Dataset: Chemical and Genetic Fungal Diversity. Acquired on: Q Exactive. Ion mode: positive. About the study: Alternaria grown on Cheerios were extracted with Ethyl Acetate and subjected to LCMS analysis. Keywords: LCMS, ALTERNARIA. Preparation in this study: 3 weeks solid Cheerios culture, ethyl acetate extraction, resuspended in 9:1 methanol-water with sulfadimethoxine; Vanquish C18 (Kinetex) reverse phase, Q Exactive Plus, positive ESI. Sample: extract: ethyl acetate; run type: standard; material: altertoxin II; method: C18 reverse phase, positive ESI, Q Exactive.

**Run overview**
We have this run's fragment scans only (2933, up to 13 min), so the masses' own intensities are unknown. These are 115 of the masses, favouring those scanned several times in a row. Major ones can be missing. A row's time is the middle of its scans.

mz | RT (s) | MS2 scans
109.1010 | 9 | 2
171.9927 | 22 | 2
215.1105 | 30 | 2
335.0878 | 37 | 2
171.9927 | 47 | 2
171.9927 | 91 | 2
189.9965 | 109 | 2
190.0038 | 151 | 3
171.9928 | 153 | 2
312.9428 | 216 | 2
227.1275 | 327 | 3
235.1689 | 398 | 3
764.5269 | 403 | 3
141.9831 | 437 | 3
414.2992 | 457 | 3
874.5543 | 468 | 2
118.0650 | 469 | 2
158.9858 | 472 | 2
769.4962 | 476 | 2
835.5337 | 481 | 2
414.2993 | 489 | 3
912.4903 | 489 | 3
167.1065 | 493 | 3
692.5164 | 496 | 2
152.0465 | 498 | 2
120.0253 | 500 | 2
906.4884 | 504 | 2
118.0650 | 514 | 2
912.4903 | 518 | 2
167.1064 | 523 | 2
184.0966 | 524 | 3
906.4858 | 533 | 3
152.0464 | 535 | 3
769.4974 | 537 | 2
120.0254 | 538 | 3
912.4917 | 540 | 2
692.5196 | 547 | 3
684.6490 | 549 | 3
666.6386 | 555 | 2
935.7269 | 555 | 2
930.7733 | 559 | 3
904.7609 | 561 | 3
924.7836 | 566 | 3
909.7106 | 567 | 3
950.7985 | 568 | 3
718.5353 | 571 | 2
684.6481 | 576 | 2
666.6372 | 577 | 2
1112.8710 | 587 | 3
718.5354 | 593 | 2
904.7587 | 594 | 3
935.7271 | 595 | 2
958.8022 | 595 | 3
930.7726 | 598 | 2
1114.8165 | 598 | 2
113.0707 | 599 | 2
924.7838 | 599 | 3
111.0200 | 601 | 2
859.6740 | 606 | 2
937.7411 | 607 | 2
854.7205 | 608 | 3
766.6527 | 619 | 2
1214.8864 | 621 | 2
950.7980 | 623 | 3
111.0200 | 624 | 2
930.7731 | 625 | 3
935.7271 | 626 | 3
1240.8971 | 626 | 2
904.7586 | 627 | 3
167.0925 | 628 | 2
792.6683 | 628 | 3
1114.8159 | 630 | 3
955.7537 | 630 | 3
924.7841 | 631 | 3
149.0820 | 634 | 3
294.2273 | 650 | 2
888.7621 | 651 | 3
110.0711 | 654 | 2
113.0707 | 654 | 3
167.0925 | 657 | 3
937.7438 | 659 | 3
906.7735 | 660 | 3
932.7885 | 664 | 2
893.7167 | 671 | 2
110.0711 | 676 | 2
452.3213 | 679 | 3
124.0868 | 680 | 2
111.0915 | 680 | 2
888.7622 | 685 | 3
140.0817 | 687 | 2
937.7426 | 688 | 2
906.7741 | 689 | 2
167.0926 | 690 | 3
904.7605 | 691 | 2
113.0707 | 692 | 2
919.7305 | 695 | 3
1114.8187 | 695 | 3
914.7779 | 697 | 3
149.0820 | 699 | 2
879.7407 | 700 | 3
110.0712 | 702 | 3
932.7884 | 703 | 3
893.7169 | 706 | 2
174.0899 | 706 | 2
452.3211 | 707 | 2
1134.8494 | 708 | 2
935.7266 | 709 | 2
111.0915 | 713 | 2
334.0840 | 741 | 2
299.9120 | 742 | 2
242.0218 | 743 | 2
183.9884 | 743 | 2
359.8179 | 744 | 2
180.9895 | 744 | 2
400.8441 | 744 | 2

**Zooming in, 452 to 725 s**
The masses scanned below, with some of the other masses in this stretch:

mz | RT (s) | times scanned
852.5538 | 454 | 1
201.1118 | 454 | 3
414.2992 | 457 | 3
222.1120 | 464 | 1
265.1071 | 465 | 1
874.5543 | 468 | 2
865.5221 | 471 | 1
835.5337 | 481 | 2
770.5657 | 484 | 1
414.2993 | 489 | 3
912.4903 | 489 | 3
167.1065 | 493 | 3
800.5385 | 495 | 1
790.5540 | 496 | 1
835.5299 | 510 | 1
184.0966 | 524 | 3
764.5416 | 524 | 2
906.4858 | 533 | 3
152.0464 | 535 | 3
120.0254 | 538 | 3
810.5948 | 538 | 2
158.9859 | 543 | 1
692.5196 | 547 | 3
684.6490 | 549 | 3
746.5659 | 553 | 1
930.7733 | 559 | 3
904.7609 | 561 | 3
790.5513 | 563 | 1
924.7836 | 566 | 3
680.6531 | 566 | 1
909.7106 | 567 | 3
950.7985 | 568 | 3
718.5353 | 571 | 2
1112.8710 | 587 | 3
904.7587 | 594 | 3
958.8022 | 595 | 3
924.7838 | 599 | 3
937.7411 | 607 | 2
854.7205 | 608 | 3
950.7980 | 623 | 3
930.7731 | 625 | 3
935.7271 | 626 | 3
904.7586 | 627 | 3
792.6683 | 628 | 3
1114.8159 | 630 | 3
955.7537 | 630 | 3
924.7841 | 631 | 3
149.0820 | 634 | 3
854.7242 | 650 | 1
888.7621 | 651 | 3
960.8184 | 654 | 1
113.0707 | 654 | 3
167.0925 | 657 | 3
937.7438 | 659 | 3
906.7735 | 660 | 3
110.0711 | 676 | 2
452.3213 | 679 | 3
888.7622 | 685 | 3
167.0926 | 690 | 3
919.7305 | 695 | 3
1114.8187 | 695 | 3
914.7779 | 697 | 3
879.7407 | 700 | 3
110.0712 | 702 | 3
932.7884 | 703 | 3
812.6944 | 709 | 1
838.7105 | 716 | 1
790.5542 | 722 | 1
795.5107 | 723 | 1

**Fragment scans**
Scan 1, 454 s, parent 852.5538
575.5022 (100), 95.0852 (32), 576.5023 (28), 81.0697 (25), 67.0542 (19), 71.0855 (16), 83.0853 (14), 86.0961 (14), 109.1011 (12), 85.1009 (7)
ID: C43H83NO13P+; most likely C43H79O13P as [M+NH4]+. No structure assigned. Estimated probability 0.96. Likely class: Glycerophospholipids.
Peaks: m/z 575.5022 C37H67O4+ | m/z 109.1011 C8H13+ | m/z 95.0852 C7H11+ | m/z 85.1009 C6H13+ | m/z 83.0853 C6H11+ | m/z 81.0697 C6H9+ | m/z 71.0855 C5H11+ | m/z 67.0542 C5H7+

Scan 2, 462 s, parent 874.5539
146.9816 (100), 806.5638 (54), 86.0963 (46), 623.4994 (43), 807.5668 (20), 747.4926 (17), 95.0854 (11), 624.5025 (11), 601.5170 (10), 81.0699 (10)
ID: Small ions: 95.0854 C7H11+, 86.0963 C5H12N+, 81.0699 C6H9+. No confident formula. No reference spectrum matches.

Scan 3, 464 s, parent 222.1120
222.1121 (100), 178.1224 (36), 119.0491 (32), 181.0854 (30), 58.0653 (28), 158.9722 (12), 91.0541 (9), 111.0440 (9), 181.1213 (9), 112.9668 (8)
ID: The ion is C12H16NO3+. Estimated probability 1.00.
Peaks: m/z 222.1121 precursor | m/z 181.0854 C10H13O3+ | m/z 178.1224 C11H16NO+ | m/z 119.0491 C8H7O+ | m/z 111.0440 C6H7O2+ | m/z 91.0541 C7H7+ | m/z 58.0653 C3H8N+

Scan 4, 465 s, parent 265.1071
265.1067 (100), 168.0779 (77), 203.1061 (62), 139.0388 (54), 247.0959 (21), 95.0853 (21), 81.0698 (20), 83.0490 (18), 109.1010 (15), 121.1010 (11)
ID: The ion is C14H17O5+. Estimated probability 1.00.
Peaks: m/z 265.1067 precursor | m/z 247.0959 C14H15O4+ | m/z 203.1061 C13H15O2+ | m/z 168.0779 C9H12O3+• | m/z 139.0388 C7H7O3+ | m/z 121.1010 C9H13+ | m/z 109.1010 C8H13+ | m/z 95.0853 C7H11+ | m/z 83.0490 C5H7O+ | m/z 81.0698 C6H9+

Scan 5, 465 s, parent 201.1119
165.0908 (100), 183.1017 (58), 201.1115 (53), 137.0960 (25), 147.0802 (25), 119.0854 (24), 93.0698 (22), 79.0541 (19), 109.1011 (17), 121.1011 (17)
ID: The ion is C10H17O4+. Estimated probability 1.00.
Peaks: m/z 201.1115 precursor | m/z 183.1017 C10H15O3+ | m/z 165.0908 C10H13O2+ | m/z 147.0802 C10H11O+ | m/z 137.0960 C9H13O+ | m/z 121.1011 C9H13+ | m/z 119.0854 C9H11+ | m/z 109.1011 C8H13+ | m/z 93.0698 C7H9+ | m/z 79.0541 C6H7+

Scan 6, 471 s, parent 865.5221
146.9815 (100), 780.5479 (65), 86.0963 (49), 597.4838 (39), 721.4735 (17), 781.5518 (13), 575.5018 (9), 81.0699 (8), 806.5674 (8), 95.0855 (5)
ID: Small ions: 95.0855 C7H11+, 86.0963 C5H12N+, 81.0699 C6H9+. No confident formula. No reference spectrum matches.

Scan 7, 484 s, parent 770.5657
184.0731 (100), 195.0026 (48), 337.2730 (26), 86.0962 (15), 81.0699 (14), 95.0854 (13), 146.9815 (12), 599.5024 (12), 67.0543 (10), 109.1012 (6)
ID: Tentative composition C43H81NO8P+. Estimated probability 0.74. Likely class: Glycerophospholipids.
Peaks: m/z 599.5024 C39H67O4+ | m/z 337.2730 C21H37O3+ | m/z 184.0731 C5H15NO4P+ | m/z 109.1012 C8H13+ | m/z 95.0854 C7H11+ | m/z 86.0962 C5H12N+ | m/z 81.0699 C6H9+ | m/z 67.0543 C5H7+

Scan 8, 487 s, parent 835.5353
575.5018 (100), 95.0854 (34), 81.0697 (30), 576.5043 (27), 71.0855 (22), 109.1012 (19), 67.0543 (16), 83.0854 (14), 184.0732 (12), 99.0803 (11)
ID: Small ions: 109.1012 C8H13+, 99.0803 C6H11O+, 95.0854 C7H11+, 83.0854 C6H11+, 81.0697 C6H9+, 71.0855 C5H11+, 67.0543 C5H7+. No confident formula. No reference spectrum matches.

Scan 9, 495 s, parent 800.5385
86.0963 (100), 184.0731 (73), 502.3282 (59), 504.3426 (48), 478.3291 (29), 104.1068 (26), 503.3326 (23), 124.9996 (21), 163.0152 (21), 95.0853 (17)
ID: Small ions: 104.1068 C5H14NO+, 95.0853 C7H11+, 86.0963 C5H12N+. Possible markers: 104.1068 (choline). No confident formula. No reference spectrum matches.

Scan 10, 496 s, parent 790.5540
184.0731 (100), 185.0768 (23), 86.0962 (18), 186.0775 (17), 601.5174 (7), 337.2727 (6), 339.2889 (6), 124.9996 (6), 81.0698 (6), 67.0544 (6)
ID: C42H81NO10P+; most likely C42H80NO10P as [M+H]+. No structure assigned. Estimated probability 0.88. Likely class: Glycerophospholipids.
Peaks: m/z 601.5174 C39H69O4+ | m/z 339.2889 C21H39O3+ | m/z 337.2727 C21H37O3+ | m/z 184.0731 C5H15NO4P+ | m/z 124.9996 C2H6O4P+ | m/z 86.0962 C5H12N+ | m/z 81.0698 C6H9+ | m/z 67.0544 C5H7+

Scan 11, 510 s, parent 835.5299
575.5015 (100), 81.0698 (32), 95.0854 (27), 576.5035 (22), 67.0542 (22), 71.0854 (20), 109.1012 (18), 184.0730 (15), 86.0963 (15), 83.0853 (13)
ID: Small ions: 109.1012 C8H13+, 95.0854 C7H11+, 86.0963 C5H12N+, 83.0853 C6H11+, 81.0698 C6H9+, 71.0854 C5H11+, 67.0542 C5H7+. No confident formula. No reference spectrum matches.

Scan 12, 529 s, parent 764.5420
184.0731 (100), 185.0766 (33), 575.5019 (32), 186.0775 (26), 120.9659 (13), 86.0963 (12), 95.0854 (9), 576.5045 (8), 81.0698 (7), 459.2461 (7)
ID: The ion is C40H79NO10P+. Estimated probability 0.93. Likely class: Glycerophospholipids. Another ion of the same compound would help confirm this.
Peaks: m/z 575.5019 C37H67O4+ | m/z 184.0731 C5H15NO4P+ | m/z 95.0854 C7H11+ | m/z 81.0698 C6H9+

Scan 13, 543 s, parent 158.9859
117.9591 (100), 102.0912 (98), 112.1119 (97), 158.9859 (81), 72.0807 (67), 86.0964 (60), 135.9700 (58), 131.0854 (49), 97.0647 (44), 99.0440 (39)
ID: No confident formula. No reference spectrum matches.

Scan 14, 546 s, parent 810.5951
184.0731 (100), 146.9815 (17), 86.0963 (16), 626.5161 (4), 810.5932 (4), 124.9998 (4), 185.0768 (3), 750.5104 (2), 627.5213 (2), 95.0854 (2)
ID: C46H85NO8P+; most likely C46H84NO8P as [M+H]+. No structure assigned. Estimated probability 0.92. Likely class: Glycerophospholipids.
Peaks: m/z 810.5932 precursor | m/z 184.0731 C5H15NO4P+ | m/z 86.0963 C5H12N+

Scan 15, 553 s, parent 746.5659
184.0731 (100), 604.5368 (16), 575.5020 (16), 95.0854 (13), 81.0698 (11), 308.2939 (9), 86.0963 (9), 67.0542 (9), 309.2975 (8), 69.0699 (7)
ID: Tentative composition C41H81NO8P+. Estimated probability 0.74. Likely class: Glycerophospholipids.
Peaks: m/z 575.5020 C37H67O4+ | m/z 308.2939 C20H38NO+ | m/z 184.0731 C5H15NO4P+ | m/z 95.0854 C7H11+ | m/z 86.0963 C5H12N+ | m/z 81.0698 C6H9+ | m/z 69.0699 C5H9+ | m/z 67.0542 C5H7+

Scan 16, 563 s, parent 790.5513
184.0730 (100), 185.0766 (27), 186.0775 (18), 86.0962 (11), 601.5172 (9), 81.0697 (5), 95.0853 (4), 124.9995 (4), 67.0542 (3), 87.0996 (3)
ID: Small ions: 86.0962 C5H12N+, 81.0697 C6H9+. No confident formula. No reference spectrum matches.

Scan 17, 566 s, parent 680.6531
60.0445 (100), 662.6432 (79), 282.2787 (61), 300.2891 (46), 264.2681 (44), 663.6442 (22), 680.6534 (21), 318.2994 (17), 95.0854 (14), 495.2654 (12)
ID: C43H86NO4+; most likely C43H85NO4 as [M+H]+. No structure assigned. Estimated probability 0.94.
Peaks: m/z 680.6534 precursor | m/z 662.6432 C43H84NO3+ | m/z 318.2994 C18H40NO3+ | m/z 300.2891 C18H38NO2+ | m/z 282.2787 C18H36NO+ | m/z 264.2681 C18H34N+ | m/z 95.0854 C7H11+ | m/z 60.0445 C2H6NO+

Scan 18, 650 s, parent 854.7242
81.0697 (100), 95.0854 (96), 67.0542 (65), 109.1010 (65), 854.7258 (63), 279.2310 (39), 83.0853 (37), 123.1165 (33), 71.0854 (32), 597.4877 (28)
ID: Tentative composition C54H96NO6+.
Peaks: m/z 854.7258 precursor | m/z 597.4877 C39H65O4+ | m/z 279.2310 C18H31O2+ | m/z 123.1165 C9H15+ | m/z 109.1010 C8H13+ | m/z 95.0854 C7H11+ | m/z 83.0853 C6H11+ | m/z 81.0697 C6H9+ | m/z 71.0854 C5H11+ | m/z 67.0542 C5H7+

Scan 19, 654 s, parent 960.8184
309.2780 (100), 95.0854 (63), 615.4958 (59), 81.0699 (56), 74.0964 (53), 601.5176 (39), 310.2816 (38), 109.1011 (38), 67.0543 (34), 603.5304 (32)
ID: Small ions: 109.1011 C8H13+, 95.0854 C7H11+, 81.0699 C6H9+, 74.0964 C4H12N+, 67.0543 C5H7+. No confident formula. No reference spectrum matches.

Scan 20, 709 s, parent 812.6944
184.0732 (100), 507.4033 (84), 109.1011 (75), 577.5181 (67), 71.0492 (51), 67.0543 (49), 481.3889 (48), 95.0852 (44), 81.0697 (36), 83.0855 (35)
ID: Small ions: 109.1011 C8H13+, 95.0852 C7H11+, 83.0855 C6H11+, 81.0697 C6H9+, 71.0492 C4H7O+, 67.0543 C5H7+. No confident formula. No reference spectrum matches.

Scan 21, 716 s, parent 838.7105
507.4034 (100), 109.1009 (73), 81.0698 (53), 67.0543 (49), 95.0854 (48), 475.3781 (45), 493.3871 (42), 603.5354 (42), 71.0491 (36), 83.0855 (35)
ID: C50H96NO8+; most likely C50H92O8 as [M+NH4]+. No structure assigned. Estimated probability 0.91. Likely class: Glycerolipids.
Structure candidates for C50H92O8 [M+NH4]+, most likely first: CCCCCCCCC=CCCCCCCCC(=O)OCC(COC(=O)CCCCCCCC(OC)OC)OC(=O)CCCCCCCC=CCCCCCCCC (in silico) (12%) | CCCCCCCCC=CCCCCCCCC(=O)OCC(COC(=O)CCCCCCCC=CCCCCCCCC)OC(=O)CCCCCCCC(OC)OC (in silico) (4%) | other (84%)
Peaks: m/z 603.5354 C39H71O4+ | m/z 507.4034 C31H55O5+ | m/z 493.3871 C30H53O5+ | m/z 109.1009 C8H13+ | m/z 95.0854 C7H11+ | m/z 83.0855 C6H11+ | m/z 81.0698 C6H9+ | m/z 71.0491 C4H7O+ | m/z 67.0543 C5H7+

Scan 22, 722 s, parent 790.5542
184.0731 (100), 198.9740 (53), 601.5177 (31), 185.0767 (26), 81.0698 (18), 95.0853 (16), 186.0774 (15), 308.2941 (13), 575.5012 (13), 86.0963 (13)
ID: Precursor ion composition C42H81NO10P+; no structure assigned.
Peaks: m/z 601.5177 C39H69O4+ | m/z 575.5012 C37H67O4+ | m/z 308.2941 C20H38NO+ | m/z 184.0731 C5H15NO4P+ | m/z 95.0853 C7H11+ | m/z 86.0963 C5H12N+ | m/z 81.0698 C6H9+

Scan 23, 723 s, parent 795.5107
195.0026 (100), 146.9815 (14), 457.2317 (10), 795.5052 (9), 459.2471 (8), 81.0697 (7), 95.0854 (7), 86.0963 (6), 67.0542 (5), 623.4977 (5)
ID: Ion C42H77NaO10P+; neutral C42H77O10P, RDBE 5; structure open.
Peaks: m/z 795.5052 precursor | m/z 459.2471 C21H41NaO7P+ | m/z 457.2317 C21H39NaO7P+ | m/z 195.0026 C3H9NaO6P+ | m/z 146.9815 C2H5NaO4P+ | m/z 95.0854 C7H11+ | m/z 81.0697 C6H9+ | m/z 67.0542 C5H7+

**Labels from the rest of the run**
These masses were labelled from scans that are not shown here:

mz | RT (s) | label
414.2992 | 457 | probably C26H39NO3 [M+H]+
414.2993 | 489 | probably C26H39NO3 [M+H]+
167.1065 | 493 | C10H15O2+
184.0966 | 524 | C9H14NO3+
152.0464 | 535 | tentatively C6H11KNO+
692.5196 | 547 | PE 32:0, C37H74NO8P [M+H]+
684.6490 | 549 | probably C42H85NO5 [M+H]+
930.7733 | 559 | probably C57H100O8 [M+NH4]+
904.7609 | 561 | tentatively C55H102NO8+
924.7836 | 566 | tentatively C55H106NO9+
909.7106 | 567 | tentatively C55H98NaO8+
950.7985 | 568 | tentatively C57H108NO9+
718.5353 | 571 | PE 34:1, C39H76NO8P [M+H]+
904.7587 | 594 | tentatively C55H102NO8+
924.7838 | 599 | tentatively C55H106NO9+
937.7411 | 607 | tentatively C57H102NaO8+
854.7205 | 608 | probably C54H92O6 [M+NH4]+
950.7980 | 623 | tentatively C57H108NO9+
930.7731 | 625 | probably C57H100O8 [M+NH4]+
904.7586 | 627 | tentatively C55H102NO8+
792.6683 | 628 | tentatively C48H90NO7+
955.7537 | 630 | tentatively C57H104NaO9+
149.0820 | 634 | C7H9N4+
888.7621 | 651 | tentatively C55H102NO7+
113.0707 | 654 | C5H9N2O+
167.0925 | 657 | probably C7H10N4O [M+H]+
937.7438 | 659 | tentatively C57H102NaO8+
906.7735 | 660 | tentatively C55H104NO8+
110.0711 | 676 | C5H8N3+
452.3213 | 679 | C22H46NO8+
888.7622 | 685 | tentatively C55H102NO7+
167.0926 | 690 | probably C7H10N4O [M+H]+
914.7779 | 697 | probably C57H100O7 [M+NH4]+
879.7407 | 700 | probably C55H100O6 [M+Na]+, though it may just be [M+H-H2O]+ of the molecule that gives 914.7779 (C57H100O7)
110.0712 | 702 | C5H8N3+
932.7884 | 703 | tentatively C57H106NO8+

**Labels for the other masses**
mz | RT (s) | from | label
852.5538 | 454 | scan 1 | probably C43H79O13P [M+NH4]+
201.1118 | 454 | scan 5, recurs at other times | C10H17O4+ (perhaps background, or a peak's tail)
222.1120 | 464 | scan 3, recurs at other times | C12H16NO3+ (perhaps background, or a peak's tail)
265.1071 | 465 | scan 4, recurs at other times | C14H17O5+ (perhaps background, or a peak's tail)
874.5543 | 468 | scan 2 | not assigned
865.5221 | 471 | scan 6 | not assigned
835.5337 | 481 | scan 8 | not assigned
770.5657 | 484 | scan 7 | tentatively C43H81NO8P+
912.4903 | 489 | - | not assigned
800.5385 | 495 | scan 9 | not assigned
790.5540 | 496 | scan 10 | probably C42H80NO10P [M+H]+
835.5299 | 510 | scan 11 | not assigned
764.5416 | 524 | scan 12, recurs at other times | probably C40H79NO10P+ (perhaps background, or a peak's tail)
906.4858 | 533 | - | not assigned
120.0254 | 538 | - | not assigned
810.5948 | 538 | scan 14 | probably C46H84NO8P [M+H]+
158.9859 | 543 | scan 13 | not assigned
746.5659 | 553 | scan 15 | tentatively C41H81NO8P+
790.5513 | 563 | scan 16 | not assigned
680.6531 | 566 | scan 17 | probably C43H85NO4 [M+H]+
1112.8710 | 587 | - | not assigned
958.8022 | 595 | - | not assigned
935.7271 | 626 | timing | probably [M+Na]+ of the molecule that gives 930.7731 (C57H100O8)
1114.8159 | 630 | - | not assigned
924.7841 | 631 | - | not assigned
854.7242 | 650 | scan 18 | tentatively C54H96NO6+
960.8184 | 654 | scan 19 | not assigned
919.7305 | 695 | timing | probably [M+Na]+ of the molecule that gives 914.7779 (C57H100O7)
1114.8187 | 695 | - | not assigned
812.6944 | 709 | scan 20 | not assigned
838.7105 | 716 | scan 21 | probably C50H92O8 [M+NH4]+
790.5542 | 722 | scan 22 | C42H81NO10P+
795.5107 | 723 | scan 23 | C42H77NaO10P+

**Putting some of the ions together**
- At 625 s, 2 masses probably come from one molecule, C57H100O8: 930.7731 [M+NH4]+ and 935.7271 [M+Na]+.
- At 697 s, 2 masses probably come from one molecule, C57H100O7: 914.7779 [M+NH4]+ and 919.7305 [M+Na]+.